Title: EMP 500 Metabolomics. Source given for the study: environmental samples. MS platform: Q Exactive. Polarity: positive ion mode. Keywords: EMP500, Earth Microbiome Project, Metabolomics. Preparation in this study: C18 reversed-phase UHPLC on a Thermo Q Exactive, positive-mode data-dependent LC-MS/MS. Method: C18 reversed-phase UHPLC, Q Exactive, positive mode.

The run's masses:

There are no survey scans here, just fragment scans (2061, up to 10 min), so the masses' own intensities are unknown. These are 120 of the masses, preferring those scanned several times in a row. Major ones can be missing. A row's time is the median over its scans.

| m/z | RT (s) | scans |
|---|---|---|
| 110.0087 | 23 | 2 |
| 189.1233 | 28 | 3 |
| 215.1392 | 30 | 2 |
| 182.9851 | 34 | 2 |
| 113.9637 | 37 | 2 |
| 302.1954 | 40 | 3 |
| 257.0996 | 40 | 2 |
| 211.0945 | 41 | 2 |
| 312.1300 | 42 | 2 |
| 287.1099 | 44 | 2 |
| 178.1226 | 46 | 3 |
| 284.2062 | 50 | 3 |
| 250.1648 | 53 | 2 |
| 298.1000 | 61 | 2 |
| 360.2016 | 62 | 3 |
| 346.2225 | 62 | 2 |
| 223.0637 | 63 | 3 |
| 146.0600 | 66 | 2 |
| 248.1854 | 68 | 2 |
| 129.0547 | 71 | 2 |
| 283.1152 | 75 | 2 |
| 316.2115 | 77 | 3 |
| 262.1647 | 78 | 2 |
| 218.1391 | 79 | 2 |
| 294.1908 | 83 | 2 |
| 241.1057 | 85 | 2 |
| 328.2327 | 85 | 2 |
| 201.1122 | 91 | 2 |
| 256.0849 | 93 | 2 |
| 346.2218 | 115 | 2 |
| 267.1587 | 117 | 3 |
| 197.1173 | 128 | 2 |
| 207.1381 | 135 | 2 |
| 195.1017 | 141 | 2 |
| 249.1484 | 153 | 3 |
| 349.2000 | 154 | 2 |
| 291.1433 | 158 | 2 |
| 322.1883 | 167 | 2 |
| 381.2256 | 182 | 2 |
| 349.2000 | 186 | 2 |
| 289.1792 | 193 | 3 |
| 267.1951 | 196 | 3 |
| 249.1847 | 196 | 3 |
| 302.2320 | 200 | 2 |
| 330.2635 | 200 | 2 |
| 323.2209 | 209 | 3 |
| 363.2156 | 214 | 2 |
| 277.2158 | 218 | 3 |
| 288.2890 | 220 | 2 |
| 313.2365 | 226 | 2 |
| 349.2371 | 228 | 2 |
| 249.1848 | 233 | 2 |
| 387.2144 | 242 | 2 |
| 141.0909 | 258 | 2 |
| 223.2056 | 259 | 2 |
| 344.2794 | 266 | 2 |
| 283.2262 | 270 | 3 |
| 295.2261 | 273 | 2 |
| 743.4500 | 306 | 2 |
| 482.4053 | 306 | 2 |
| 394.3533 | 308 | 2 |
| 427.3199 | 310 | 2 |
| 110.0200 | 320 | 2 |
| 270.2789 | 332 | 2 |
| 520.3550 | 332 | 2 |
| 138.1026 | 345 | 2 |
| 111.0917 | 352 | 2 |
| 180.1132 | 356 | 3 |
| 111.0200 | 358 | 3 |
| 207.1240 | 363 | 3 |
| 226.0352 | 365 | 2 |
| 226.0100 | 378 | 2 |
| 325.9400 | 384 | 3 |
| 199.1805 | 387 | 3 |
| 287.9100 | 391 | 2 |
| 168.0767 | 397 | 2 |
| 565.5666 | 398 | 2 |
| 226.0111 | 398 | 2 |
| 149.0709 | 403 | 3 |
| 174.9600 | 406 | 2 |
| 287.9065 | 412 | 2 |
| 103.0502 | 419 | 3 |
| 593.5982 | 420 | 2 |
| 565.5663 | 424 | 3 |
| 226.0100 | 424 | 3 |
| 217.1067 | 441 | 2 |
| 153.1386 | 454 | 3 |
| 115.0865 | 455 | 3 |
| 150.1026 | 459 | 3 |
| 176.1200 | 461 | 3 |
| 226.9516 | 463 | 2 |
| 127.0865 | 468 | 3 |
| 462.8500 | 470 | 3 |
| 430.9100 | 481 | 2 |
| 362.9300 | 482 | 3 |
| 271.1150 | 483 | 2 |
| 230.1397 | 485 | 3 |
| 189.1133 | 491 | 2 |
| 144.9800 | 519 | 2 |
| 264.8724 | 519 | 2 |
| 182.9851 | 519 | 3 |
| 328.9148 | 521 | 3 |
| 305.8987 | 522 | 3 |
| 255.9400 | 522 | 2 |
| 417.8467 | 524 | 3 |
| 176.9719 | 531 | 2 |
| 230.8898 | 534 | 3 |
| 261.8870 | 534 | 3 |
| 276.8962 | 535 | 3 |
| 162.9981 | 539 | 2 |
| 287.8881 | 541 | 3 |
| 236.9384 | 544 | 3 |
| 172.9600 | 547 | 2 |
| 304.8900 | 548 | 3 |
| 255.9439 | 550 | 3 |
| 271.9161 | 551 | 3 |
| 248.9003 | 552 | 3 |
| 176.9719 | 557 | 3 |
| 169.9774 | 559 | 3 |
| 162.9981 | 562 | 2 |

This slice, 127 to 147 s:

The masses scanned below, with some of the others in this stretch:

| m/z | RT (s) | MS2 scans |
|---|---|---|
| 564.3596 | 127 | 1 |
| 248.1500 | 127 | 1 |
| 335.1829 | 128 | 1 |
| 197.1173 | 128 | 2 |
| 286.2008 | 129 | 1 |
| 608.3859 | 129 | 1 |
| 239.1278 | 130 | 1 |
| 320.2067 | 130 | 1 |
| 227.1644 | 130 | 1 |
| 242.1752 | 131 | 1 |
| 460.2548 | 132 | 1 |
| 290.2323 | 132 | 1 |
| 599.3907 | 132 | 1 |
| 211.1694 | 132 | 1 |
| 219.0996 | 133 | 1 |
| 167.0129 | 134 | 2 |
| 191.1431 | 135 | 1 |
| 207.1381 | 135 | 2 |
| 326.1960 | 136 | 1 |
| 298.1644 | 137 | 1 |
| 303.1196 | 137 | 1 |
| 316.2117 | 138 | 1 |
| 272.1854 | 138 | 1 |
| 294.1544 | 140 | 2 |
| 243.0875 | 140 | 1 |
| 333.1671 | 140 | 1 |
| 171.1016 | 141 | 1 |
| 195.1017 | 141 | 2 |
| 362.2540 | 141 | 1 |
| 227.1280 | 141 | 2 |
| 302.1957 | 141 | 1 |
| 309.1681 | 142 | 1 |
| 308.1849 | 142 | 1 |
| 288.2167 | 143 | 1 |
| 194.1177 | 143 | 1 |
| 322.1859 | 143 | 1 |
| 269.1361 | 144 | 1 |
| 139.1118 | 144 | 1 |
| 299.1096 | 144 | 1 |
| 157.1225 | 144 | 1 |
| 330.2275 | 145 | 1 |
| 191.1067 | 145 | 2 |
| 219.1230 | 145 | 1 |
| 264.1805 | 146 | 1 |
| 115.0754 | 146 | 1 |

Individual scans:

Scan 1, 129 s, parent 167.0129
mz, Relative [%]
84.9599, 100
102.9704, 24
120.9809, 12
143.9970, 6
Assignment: Likely inorganic or metal-containing ion. (p = 0.80)

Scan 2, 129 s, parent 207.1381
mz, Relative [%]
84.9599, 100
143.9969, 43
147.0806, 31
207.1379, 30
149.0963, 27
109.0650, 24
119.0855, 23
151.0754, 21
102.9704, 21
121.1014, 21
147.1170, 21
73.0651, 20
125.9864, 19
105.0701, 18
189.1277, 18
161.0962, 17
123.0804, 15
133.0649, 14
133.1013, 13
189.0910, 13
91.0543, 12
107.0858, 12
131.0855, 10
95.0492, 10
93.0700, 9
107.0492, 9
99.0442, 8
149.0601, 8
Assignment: The ion is C13H19O2+. (p = 1.00).
Peak assignments: 73.0651 C4H9O+ | 91.0543 C7H7+ | 93.0700 C7H9+ | 95.0492 C6H7O+ | 99.0442 C5H7O2+ | 105.0701 C8H9+ | 107.0492 C7H7O+ | 107.0858 C8H11+ | 109.0650 C7H9O+ (loss of C6H10O) | 119.0855 C9H11+ (loss of C4H8O2) | 123.0804 C8H11O+ (loss of C5H8O) | 131.0855 C10H11+ (loss of C3H8O2) | 133.0649 C9H9O+ (loss of C4H10O) | 133.1013 C10H13+ (loss of C3H6O2) | 147.0806 C10H11O+ (loss of C3H8O) | 147.1170 C11H15+ (loss of C2H4O2) | 149.0601 C9H9O2+ (loss of C4H10) | 149.0963 C10H13O+ (loss of C3H6O) | 151.0754 C9H11O2+ (loss of C4H8) | 161.0962 C11H13O+ (loss of C2H6O) | 189.1277 C13H17O+ (loss of H2O) | 207.1379 C13H19O2+ precursor

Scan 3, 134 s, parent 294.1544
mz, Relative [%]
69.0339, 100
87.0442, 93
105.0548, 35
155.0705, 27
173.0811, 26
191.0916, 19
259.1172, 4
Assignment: Likely 3R-[3R-(3R-Hydroxybutyryloxy)-butyryloxy)buteric acid, CC(O)CC(=O)OC(C)CC(=O)OC(C)CC(=O)O (C12H20O7, [M+NH4]+). (p = 0.71).
Chance of each structure for C12H20O7 [M+NH4]+: 3R-[3R-(3R-Hydroxybutyryloxy)-butyryloxy)buteric acid, CC(O)CC(=O)OC(C)CC(=O)OC(C)CC(=O)O (71%) | 2-[3-(4-hydroxybutanoyloxy)butanoyloxy]butanoic acid, CCC(OC(=O)CC(C)OC(=O)CCCO)C(=O)O (4%) | other (25%)
Peak assignments: 69.0339 C4H5O+ | 87.0442 C4H7O2+ | 105.0548 C4H9O3+ | 155.0705 C8H11O3+ | 173.0811 C8H13O4+ | 191.0916 C8H15O5+

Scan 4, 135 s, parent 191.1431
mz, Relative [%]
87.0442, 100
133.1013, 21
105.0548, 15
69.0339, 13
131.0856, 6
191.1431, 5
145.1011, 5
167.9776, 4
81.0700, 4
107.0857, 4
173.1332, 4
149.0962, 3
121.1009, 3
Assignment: Best ion formula, uncertain: C13H19O+. Much of the strong signal is not assigned to this ion.

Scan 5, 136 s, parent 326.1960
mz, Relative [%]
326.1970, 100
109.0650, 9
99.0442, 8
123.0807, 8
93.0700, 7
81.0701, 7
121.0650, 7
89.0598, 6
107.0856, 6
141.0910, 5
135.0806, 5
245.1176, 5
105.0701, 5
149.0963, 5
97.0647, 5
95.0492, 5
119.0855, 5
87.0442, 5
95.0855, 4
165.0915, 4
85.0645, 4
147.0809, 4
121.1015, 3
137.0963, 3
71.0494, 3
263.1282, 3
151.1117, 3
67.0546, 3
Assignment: C17H28NO5+; most likely C17H24O5 as [M+NH4]+. No structure assigned. (p = 0.79).
Peak assignments: 67.0546 C5H7+ | 71.0494 C4H7O+ | 81.0701 C6H9+ | 85.0645 C5H9O+ | 87.0442 C4H7O2+ | 93.0700 C7H9+ | 95.0492 C6H7O+ | 95.0855 C7H11+ | 97.0647 C6H9O+ | 99.0442 C5H7O2+ | 105.0701 C8H9+ | 107.0856 C8H11+ | 109.0650 C7H9O+ | 119.0855 C9H11+ | 121.0650 C8H9O+ | 123.0807 C8H11O+ | 135.0806 C9H11O+ | 137.0963 C9H13O+ | 141.0910 C8H13O2+ | 147.0809 C10H11O+ | 149.0963 C10H13O+ | 151.1117 C10H15O+ | 165.0915 C10H13O2+ | 245.1176 C15H17O3+ | 263.1282 C15H19O4+ | 326.1970 C17H28NO5+ precursor

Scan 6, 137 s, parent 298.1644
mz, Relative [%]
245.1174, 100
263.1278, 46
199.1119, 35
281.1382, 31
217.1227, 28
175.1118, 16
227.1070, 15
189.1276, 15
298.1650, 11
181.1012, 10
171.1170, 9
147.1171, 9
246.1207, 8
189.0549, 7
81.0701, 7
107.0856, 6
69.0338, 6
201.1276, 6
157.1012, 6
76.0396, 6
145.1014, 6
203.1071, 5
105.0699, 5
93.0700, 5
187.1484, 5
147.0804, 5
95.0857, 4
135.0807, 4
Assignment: The ion is C15H24NO5+. (p = 1.00). Class: Prenol lipids.
Peak assignments: 69.0338 C4H5O+ | 81.0701 C6H9+ | 93.0700 C7H9+ | 95.0857 C7H11+ | 105.0699 C8H9+ | 107.0856 C8H11+ | 135.0807 C9H11O+ | 145.1014 C11H13+ | 147.0804 C10H11O+ | 147.1171 C11H15+ | 157.1012 C12H13+ | 171.1170 C13H15+ | 175.1118 C12H15O+ | 181.1012 C14H13+ | 187.1484 C14H19+ | 189.1276 C13H17O+ | 199.1119 C14H15O+ | 201.1276 C14H17O+ | 203.1071 C13H15O2+ | 217.1227 C14H17O2+ | 227.1070 C15H15O2+ | 245.1174 C15H17O3+ (loss of 2 H2O + NH3) | 263.1278 C15H19O4+ (loss of H2O + NH3) | 281.1382 C15H21O5+ (loss of NH3) | 298.1650 C15H24NO5+ precursor

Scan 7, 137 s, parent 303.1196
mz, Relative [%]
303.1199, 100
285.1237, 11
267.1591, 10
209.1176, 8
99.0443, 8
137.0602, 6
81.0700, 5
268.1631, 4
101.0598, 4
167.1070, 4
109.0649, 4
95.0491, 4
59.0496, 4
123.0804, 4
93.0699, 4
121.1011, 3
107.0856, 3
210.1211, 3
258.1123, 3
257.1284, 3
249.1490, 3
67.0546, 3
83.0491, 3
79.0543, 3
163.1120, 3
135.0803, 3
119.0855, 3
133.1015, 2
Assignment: By mass alone: 133.1015 C10H13+, 119.0855 C9H11+, 107.0856 C8H11+, 93.0699 C7H9+, 81.0700 C6H9+, 79.0543 C6H7+, 67.0546 C5H7+, 59.0496 C3H7O+. No formula scored well. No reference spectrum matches.

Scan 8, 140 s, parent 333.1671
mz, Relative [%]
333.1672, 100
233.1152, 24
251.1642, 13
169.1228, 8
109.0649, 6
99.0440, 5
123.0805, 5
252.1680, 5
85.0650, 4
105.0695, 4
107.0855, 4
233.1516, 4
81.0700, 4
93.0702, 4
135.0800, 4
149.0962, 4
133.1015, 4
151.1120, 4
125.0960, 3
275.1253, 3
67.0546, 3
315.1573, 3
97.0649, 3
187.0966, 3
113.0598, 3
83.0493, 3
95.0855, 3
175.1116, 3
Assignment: C17H26NaO5+; most likely C17H26O5 as [M+Na]+. No structure assigned. (p = 0.95).
Chance of each structure for C17H26O5 [M+Na]+: C=C1CCC(C)(C=CCC2(C)CCC(C(C)C(=O)O)OO2)O1 (9%) | Cytosporin C, CCCCCC1=C(C=O)C2OC(C)(C)C(O)CC23OC3C1O (5%) | other (86%)
Peak assignments: 67.0546 C5H7+ | 81.0700 C6H9+ | 83.0493 C5H7O+ | 85.0650 C5H9O+ | 93.0702 C7H9+ | 95.0855 C7H11+ | 97.0649 C6H9O+ | 99.0440 C5H7O2+ | 105.0695 C8H9+ | 107.0855 C8H11+ | 109.0649 C7H9O+ | 113.0598 C6H9O2+ | 123.0805 C8H11O+ | 125.0960 C8H13O+ | 133.1015 C10H13+ | 135.0800 C9H11O+ | 149.0962 C10H13O+ | 151.1120 C10H15O+ | 169.1228 C10H17O2+ | 175.1116 C12H15O+ | 187.0966 C9H15O4+ | 233.1152 C12H18NaO3+ | 233.1516 C13H22NaO2+ | 251.1642 C15H23O3+ (loss of C2H3NaO2) | 275.1253 C14H20NaO4+ (loss of C3H6O) | 315.1573 C17H24NaO4+ (loss of H2O) | 333.1672 C17H26NaO5+ precursor

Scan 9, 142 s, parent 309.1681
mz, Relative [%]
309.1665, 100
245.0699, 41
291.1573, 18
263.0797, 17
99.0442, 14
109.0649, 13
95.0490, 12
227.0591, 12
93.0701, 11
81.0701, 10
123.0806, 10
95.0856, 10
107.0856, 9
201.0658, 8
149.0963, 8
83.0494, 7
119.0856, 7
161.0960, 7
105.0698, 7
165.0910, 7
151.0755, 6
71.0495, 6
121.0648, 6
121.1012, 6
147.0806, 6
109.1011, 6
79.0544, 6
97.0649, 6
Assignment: Neutral losses: H2O to 291.1573. By mass alone: 119.0856 C9H11+, 109.1011 C8H13+, 107.0856 C8H11+, 105.0698 C8H9+, 95.0856 C7H11+, 93.0701 C7H9+, 83.0494 C5H7O+, 81.0701 C6H9+, 79.0544 C6H7+, 71.0495 C4H7O+. No formula scored well. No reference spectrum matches.

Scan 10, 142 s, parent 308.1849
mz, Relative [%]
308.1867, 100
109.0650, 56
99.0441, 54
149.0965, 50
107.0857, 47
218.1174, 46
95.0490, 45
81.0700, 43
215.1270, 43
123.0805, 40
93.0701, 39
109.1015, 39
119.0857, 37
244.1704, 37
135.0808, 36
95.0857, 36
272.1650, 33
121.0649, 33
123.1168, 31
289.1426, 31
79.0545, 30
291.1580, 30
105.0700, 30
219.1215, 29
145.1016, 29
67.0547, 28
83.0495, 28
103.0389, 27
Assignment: The ion is C17H26NO4+. (p = 0.98).
Peak assignments: 67.0547 C5H7+ | 79.0545 C6H7+ | 81.0700 C6H9+ | 83.0495 C5H7O+ | 93.0701 C7H9+ | 95.0490 C6H7O+ | 95.0857 C7H11+ | 99.0441 C5H7O2+ | 103.0389 C4H7O3+ | 105.0700 C8H9+ | 107.0857 C8H11+ | 109.0650 C7H9O+ | 109.1015 C8H13+ | 119.0857 C9H11+ | 121.0649 C8H9O+ | 123.0805 C8H11O+ | 123.1168 C9H15+ | 135.0808 C9H11O+ | 145.1016 C11H13+ | 149.0965 C10H13O+ | 215.1270 C11H19O4+ (loss of C6H7N) | 218.1174 C13H16NO2+ (loss of C4H10O2) | 244.1704 C16H22NO+ (loss of CH2O2 + H2O) | 272.1650 C17H22NO2+ (loss of 2 H2O) | 291.1580 C17H23O4+ (loss of NH3) | 308.1867 C17H26NO4+ precursor

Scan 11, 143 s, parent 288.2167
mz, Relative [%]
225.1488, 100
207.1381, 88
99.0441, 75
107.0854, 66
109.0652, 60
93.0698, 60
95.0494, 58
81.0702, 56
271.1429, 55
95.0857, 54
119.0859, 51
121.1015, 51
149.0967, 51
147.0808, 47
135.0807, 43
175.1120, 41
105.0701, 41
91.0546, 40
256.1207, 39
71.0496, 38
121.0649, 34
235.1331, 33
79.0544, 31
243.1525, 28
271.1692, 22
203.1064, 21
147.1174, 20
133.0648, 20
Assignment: Best ion formula, uncertain: C15H30NO4+. (p = 0.80).
Peak assignments: 71.0496 C4H7O+ | 79.0544 C6H7+ | 81.0702 C6H9+ | 91.0546 C7H7+ | 93.0698 C7H9+ | 95.0494 C6H7O+ | 95.0857 C7H11+ | 99.0441 C5H7O2+ | 105.0701 C8H9+ | 107.0854 C8H11+ | 109.0652 C7H9O+ | 119.0859 C9H11+ | 121.0649 C8H9O+ | 133.0648 C9H9O+ | 135.0807 C9H11O+ | 147.0808 C10H11O+ | 147.1174 C11H15+ | 149.0967 C10H13O+ | 175.1120 C12H15O+ | 207.1381 C13H19O2+ | 225.1488 C13H21O3+

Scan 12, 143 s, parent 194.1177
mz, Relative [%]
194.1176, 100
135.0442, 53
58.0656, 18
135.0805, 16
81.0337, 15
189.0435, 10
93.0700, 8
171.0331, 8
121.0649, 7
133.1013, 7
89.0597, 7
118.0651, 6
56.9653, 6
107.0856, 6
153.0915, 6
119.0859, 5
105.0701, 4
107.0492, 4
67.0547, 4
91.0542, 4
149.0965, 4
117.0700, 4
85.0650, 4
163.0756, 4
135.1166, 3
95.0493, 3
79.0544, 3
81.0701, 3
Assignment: C11H16NO2+; most likely C11H15NO2 as [M+H]+. No structure assigned. (p = 0.85).
Peak assignments: 58.0656 C3H8N+ | 67.0547 C5H7+ | 79.0544 C6H7+ | 81.0337 C5H5O+ | 81.0701 C6H9+ | 85.0650 C5H9O+ | 91.0542 C7H7+ | 93.0700 C7H9+ | 95.0493 C6H7O+ (loss of C5H9NO) | 105.0701 C8H9+ (loss of C3H7NO2) | 107.0492 C7H7O+ (loss of C4H9NO) | 107.0856 C8H11+ (loss of C3H5NO2) | 117.0700 C9H9+ (loss of C2H7NO2) | 118.0651 C8H8N+ (loss of C3H8O2) | 119.0859 C9H11+ (loss of C2H5NO2) | 121.0649 C8H9O+ (loss of C3H7NO) | 133.1013 C10H13+ (loss of CH3NO2) | 135.0442 C8H7O2+ (loss of C3H9N) | 135.0805 C9H11O+ (loss of C2H5NO) | 135.1166 C10H15+ (loss of CHNO2) | 149.0965 C10H13O+ (loss of CH3NO) | 153.0915 C9H13O2+ (loss of C2H3N) | 163.0756 C10H11O2+ (loss of CH5N) | 194.1176 C11H16NO2+ precursor

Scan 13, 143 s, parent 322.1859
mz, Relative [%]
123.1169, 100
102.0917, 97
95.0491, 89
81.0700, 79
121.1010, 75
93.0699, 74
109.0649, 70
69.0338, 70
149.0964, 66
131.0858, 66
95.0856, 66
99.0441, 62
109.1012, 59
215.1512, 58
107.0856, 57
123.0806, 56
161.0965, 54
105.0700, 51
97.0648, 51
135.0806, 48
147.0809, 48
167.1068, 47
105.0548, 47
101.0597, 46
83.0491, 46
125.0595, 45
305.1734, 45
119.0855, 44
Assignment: The ion is C14H28NO7+. This scan alone may not settle the call. (p = 0.96).
Peak assignments: 69.0338 C4H5O+ | 81.0700 C6H9+ | 83.0491 C5H7O+ | 93.0699 C7H9+ | 95.0491 C6H7O+ | 95.0856 C7H11+ | 97.0648 C6H9O+ | 99.0441 C5H7O2+ | 101.0597 C5H9O2+ | 105.0548 C4H9O3+ | 105.0700 C8H9+ | 107.0856 C8H11+ | 109.0649 C7H9O+ | 109.1012 C8H13+ | 119.0855 C9H11+ | 123.0806 C8H11O+ | 123.1169 C9H15+ | 125.0595 C7H9O2+ | 131.0858 C10H11+ | 135.0806 C9H11O+ | 147.0809 C10H11O+ | 149.0964 C10H13O+ | 161.0965 C11H13O+ | 167.1068 C10H15O2+

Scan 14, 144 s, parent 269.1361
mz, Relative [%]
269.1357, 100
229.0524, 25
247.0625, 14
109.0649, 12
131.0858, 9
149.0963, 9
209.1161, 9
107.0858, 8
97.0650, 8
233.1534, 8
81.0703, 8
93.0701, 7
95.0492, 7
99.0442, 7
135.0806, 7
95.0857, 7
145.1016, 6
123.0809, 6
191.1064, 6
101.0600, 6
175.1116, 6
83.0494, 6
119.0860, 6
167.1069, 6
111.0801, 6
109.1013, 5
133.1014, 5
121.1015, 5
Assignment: C12H22NaO5+; most likely C12H22O5 as [M+Na]+. No structure assigned. This ion alone may not settle the call. (p = 0.85).
Peak assignments: 81.0703 C6H9+ | 83.0494 C5H7O+ | 93.0701 C7H9+ | 95.0492 C6H7O+ | 95.0857 C7H11+ | 97.0650 C6H9O+ | 99.0442 C5H7O2+ | 101.0600 C5H9O2+ | 107.0858 C8H11+ | 109.0649 C7H9O+ | 109.1013 C8H13+ | 111.0801 C7H11O+ | 119.0860 C9H11+ | 123.0809 C8H11O+ | 131.0858 C10H11+ | 133.1014 C10H13+ | 135.0806 C9H11O+ | 145.1016 C11H13+ | 149.0963 C10H13O+ | 167.1069 C10H15O2+ | 175.1116 C12H15O+ | 191.1064 C12H15O2+ | 209.1161 C10H18NaO3+ (loss of C2H4O2) | 269.1357 C12H22NaO5+ precursor

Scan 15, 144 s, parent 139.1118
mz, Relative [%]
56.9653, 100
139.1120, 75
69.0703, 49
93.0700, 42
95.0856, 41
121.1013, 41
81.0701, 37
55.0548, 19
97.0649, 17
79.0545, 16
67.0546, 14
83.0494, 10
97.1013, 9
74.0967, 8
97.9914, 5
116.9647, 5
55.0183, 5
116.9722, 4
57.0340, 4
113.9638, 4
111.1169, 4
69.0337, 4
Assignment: The ion is C9H15O+. (p = 1.00).
Chance of each structure: Trans,cis-2,6-Nonadienal, CCC=CCCC=CC=O as [M+H]+ (10%) | 4-Hydroxynonenal, CCCCCC(O)C=CC=O as [M+H-H2O]+ (5%) | 2-prop-2-enylcyclohexan-1-one, C=CCC1CCCCC1=O as [M+H]+ (3%) | other (82%)
Peak assignments: 55.0183 C3H3O+ (loss of C6H12) | 55.0548 C4H7+ (loss of C5H8O) | 57.0340 C3H5O+ (loss of C6H10) | 67.0546 C5H7+ (loss of C4H8O) | 69.0703 C5H9+ (loss of C4H6O) | 79.0545 C6H7+ (loss of C3H8O) | 81.0701 C6H9+ (loss of C3H6O) | 83.0494 C5H7O+ (loss of C4H8) | 93.0700 C7H9+ (loss of C2H6O) | 95.0856 C7H11+ (loss of C2H4O) | 97.0649 C6H9O+ (loss of C3H6) | 97.1013 C7H13+ (loss of C2H2O) | 139.1120 C9H15O+ precursor

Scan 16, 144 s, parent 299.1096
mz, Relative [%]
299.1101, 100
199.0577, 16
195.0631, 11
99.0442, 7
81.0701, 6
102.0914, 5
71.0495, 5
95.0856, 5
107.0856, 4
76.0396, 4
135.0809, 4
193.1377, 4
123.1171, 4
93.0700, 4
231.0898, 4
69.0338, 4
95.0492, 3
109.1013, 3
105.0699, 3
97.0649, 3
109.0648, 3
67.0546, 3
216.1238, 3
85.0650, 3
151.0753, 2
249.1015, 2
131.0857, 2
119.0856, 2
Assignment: Appears at about the same time as scan 3, and the two masses fit one molecule, C12H20O7, as [M+NH4]+ there and [M+Na]+ here. The ion is then C12H20NaO7+.
Peak assignments: 67.0546 C5H7+ | 69.0338 C4H5O+ | 71.0495 C4H7O+ | 81.0701 C6H9+ | 85.0650 C5H9O+ | 93.0700 C7H9+ | 95.0492 C6H7O+ | 95.0856 C7H11+ | 97.0649 C6H9O+ | 99.0442 C5H7O2+ | 105.0699 C8H9+ | 107.0856 C8H11+ | 109.0648 C7H9O+ | 109.1013 C8H13+ | 119.0856 C9H11+ | 123.1171 C9H15+ | 131.0857 C10H11+ | 135.0809 C9H11O+ | 151.0753 C9H11O2+ | 195.0631 C8H12NaO4+ | 199.0577 C7H12NaO5+ | 299.1101 C12H20NaO7+ precursor

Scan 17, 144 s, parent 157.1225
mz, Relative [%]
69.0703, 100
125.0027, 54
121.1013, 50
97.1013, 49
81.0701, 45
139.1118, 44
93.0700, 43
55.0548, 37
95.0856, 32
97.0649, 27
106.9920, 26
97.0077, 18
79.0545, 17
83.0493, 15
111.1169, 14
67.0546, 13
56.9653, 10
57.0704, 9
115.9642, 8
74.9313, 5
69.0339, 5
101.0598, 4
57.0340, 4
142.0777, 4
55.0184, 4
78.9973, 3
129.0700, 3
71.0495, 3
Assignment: Tentatively Delta-nonalactone, CCCCC1CCCC(=O)O1 or a related isomer (C9H16O2, [M+H]+). (p = 0.50). Class: Lactones.
Chance of each structure for C9H16O2 [M+H]+: Delta-nonalactone, CCCCC1CCCC(=O)O1 (28%) | -Nonanolactone, CCCCCC1CCC(=O)O1 (14%) | 3-Methyl-4-octanolide, CCCCC1OC(=O)CC1C (5%) | 4-Hydroxynonenal, CCCCCC(O)C=CC=O (3%) | other (50%)
Peak assignments: 55.0548 C4H7+ | 57.0340 C3H5O+ | 57.0704 C4H9+ | 67.0546 C5H7+ (loss of C4H10O2) | 69.0339 C4H5O+ (loss of C5H12O) | 69.0703 C5H9+ (loss of C4H8O2) | 79.0545 C6H7+ | 81.0701 C6H9+ (loss of C3H8O2) | 83.0493 C5H7O+ (loss of C4H10O) | 93.0700 C7H9+ | 95.0856 C7H11+ (loss of C2H6O2) | 97.0649 C6H9O+ (loss of C3H8O) | 97.1013 C7H13+ (loss of C2H4O2) | 101.0598 C5H9O2+ (loss of C4H8) | 111.1169 C8H15+ (loss of CH2O2) | 139.1118 C9H15O+ (loss of H2O)

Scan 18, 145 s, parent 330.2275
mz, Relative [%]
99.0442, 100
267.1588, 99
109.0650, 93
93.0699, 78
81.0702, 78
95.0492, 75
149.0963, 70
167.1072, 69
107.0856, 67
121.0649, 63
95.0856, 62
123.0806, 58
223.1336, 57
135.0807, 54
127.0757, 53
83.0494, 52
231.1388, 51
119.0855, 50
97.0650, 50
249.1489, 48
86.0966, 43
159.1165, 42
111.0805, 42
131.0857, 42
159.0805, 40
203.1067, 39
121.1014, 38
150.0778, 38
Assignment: Best ion formula, uncertain: C17H32NO5+. (p = 0.78).
Peak assignments: 81.0702 C6H9+ | 83.0494 C5H7O+ | 86.0966 C5H12N+ | 93.0699 C7H9+ | 95.0492 C6H7O+ | 95.0856 C7H11+ | 97.0650 C6H9O+ | 99.0442 C5H7O2+ | 107.0856 C8H11+ | 109.0650 C7H9O+ | 111.0805 C7H11O+ | 119.0855 C9H11+ | 121.0649 C8H9O+ | 123.0806 C8H11O+ | 127.0757 C7H11O2+ | 131.0857 C10H11+ | 135.0807 C9H11O+ | 149.0963 C10H13O+ | 159.0805 C11H11O+ | 159.1165 C12H15+ | 167.1072 C10H15O2+ | 231.1388 C15H19O2+ | 249.1489 C15H21O3+ | 267.1588 C15H23O4+

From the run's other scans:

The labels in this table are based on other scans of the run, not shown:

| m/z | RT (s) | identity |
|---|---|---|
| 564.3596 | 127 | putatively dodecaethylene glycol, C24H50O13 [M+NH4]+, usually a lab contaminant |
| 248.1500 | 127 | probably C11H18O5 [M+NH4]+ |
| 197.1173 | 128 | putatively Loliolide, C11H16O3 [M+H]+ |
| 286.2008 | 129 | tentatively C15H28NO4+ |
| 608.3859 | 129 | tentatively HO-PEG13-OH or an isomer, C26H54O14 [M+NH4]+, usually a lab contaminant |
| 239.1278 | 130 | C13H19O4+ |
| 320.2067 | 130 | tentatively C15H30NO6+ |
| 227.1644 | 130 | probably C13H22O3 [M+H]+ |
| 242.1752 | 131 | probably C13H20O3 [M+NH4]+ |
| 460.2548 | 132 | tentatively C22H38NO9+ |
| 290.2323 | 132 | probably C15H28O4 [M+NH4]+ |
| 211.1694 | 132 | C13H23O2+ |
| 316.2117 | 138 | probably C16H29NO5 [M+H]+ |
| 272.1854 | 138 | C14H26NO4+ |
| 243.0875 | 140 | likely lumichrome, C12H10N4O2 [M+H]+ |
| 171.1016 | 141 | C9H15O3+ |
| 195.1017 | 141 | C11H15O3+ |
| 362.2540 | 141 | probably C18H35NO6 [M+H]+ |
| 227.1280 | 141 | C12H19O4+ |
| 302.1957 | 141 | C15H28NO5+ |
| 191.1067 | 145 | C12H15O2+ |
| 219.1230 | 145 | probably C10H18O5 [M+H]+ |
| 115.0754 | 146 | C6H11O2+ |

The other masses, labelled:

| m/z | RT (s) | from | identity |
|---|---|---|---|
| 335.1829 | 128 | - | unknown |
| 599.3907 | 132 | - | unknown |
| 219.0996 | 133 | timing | probably [M+Na]+ of the molecule that gives 197.1173 (putatively Loliolide) |
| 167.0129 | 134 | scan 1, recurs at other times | probably an inorganic or metal-containing ion (perhaps background, or a peak's tail) |
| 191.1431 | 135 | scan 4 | tentatively C13H19O+ (the spectrum may be mixed) |
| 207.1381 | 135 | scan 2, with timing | probably [M+H-H2O]+ of the molecule that gives 242.1752 (C13H20O3) |
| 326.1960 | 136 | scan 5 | probably C17H24O5 [M+NH4]+ |
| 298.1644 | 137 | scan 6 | C15H24NO5+ |
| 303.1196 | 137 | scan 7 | unknown |
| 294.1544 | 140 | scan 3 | likely 3R-[3R-(3R-Hydroxybutyryloxy)-butyryloxy)buteric acid, C12H20O7 [M+NH4]+ |
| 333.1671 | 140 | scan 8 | probably C17H26O5 [M+Na]+ |
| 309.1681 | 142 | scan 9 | unknown |
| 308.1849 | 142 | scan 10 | C17H26NO4+ |
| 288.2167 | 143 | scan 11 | tentatively C15H30NO4+ |
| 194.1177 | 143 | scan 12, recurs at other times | probably C11H15NO2 [M+H]+ (perhaps background, or a peak's tail) |
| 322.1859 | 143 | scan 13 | probably C14H28NO7+ |
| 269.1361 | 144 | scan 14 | probably C12H22O5 [M+Na]+ |
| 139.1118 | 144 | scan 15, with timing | probably [M+H-H2O]+ of the molecule that gives 157.1225 (tentatively Delta-nonalactone or an isomer) |
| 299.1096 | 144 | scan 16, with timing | probably [M+Na]+ of the molecule that gives 294.1544 (C12H20O7) |
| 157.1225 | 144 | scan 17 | tentatively Delta-nonalactone or an isomer, C9H16O2 [M+H]+ |
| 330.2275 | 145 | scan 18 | tentatively C17H32NO5+ |
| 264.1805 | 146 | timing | probably [M+NH4]+ of the molecule that gives 269.1361 (C12H22O5) |

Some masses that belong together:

- At 128 s, 2 masses probably come from one molecule, putatively Loliolide (C11H16O3): 197.1173 [M+H]+ and 219.0996 [M+Na]+.
- At 131 s, 2 masses probably come from one molecule, C13H20O3: 242.1752 [M+NH4]+ and 207.1381 [M+H-H2O]+.
- At 140 s, 2 masses probably come from one molecule, likely 3R-[3R-(3R-Hydroxybutyryloxy)-butyryloxy)buteric acid (C12H20O7): 294.1544 [M+NH4]+ and 299.1096 [M+Na]+.
- At 144 s, 2 masses probably come from one molecule, C12H22O5: 269.1361 [M+Na]+ and 264.1805 [M+NH4]+.
- At 144 s, 2 masses probably come from one molecule, tentatively Delta-nonalactone or an isomer (C9H16O2): 157.1225 [M+H]+ and 139.1118 [M+H-H2O]+.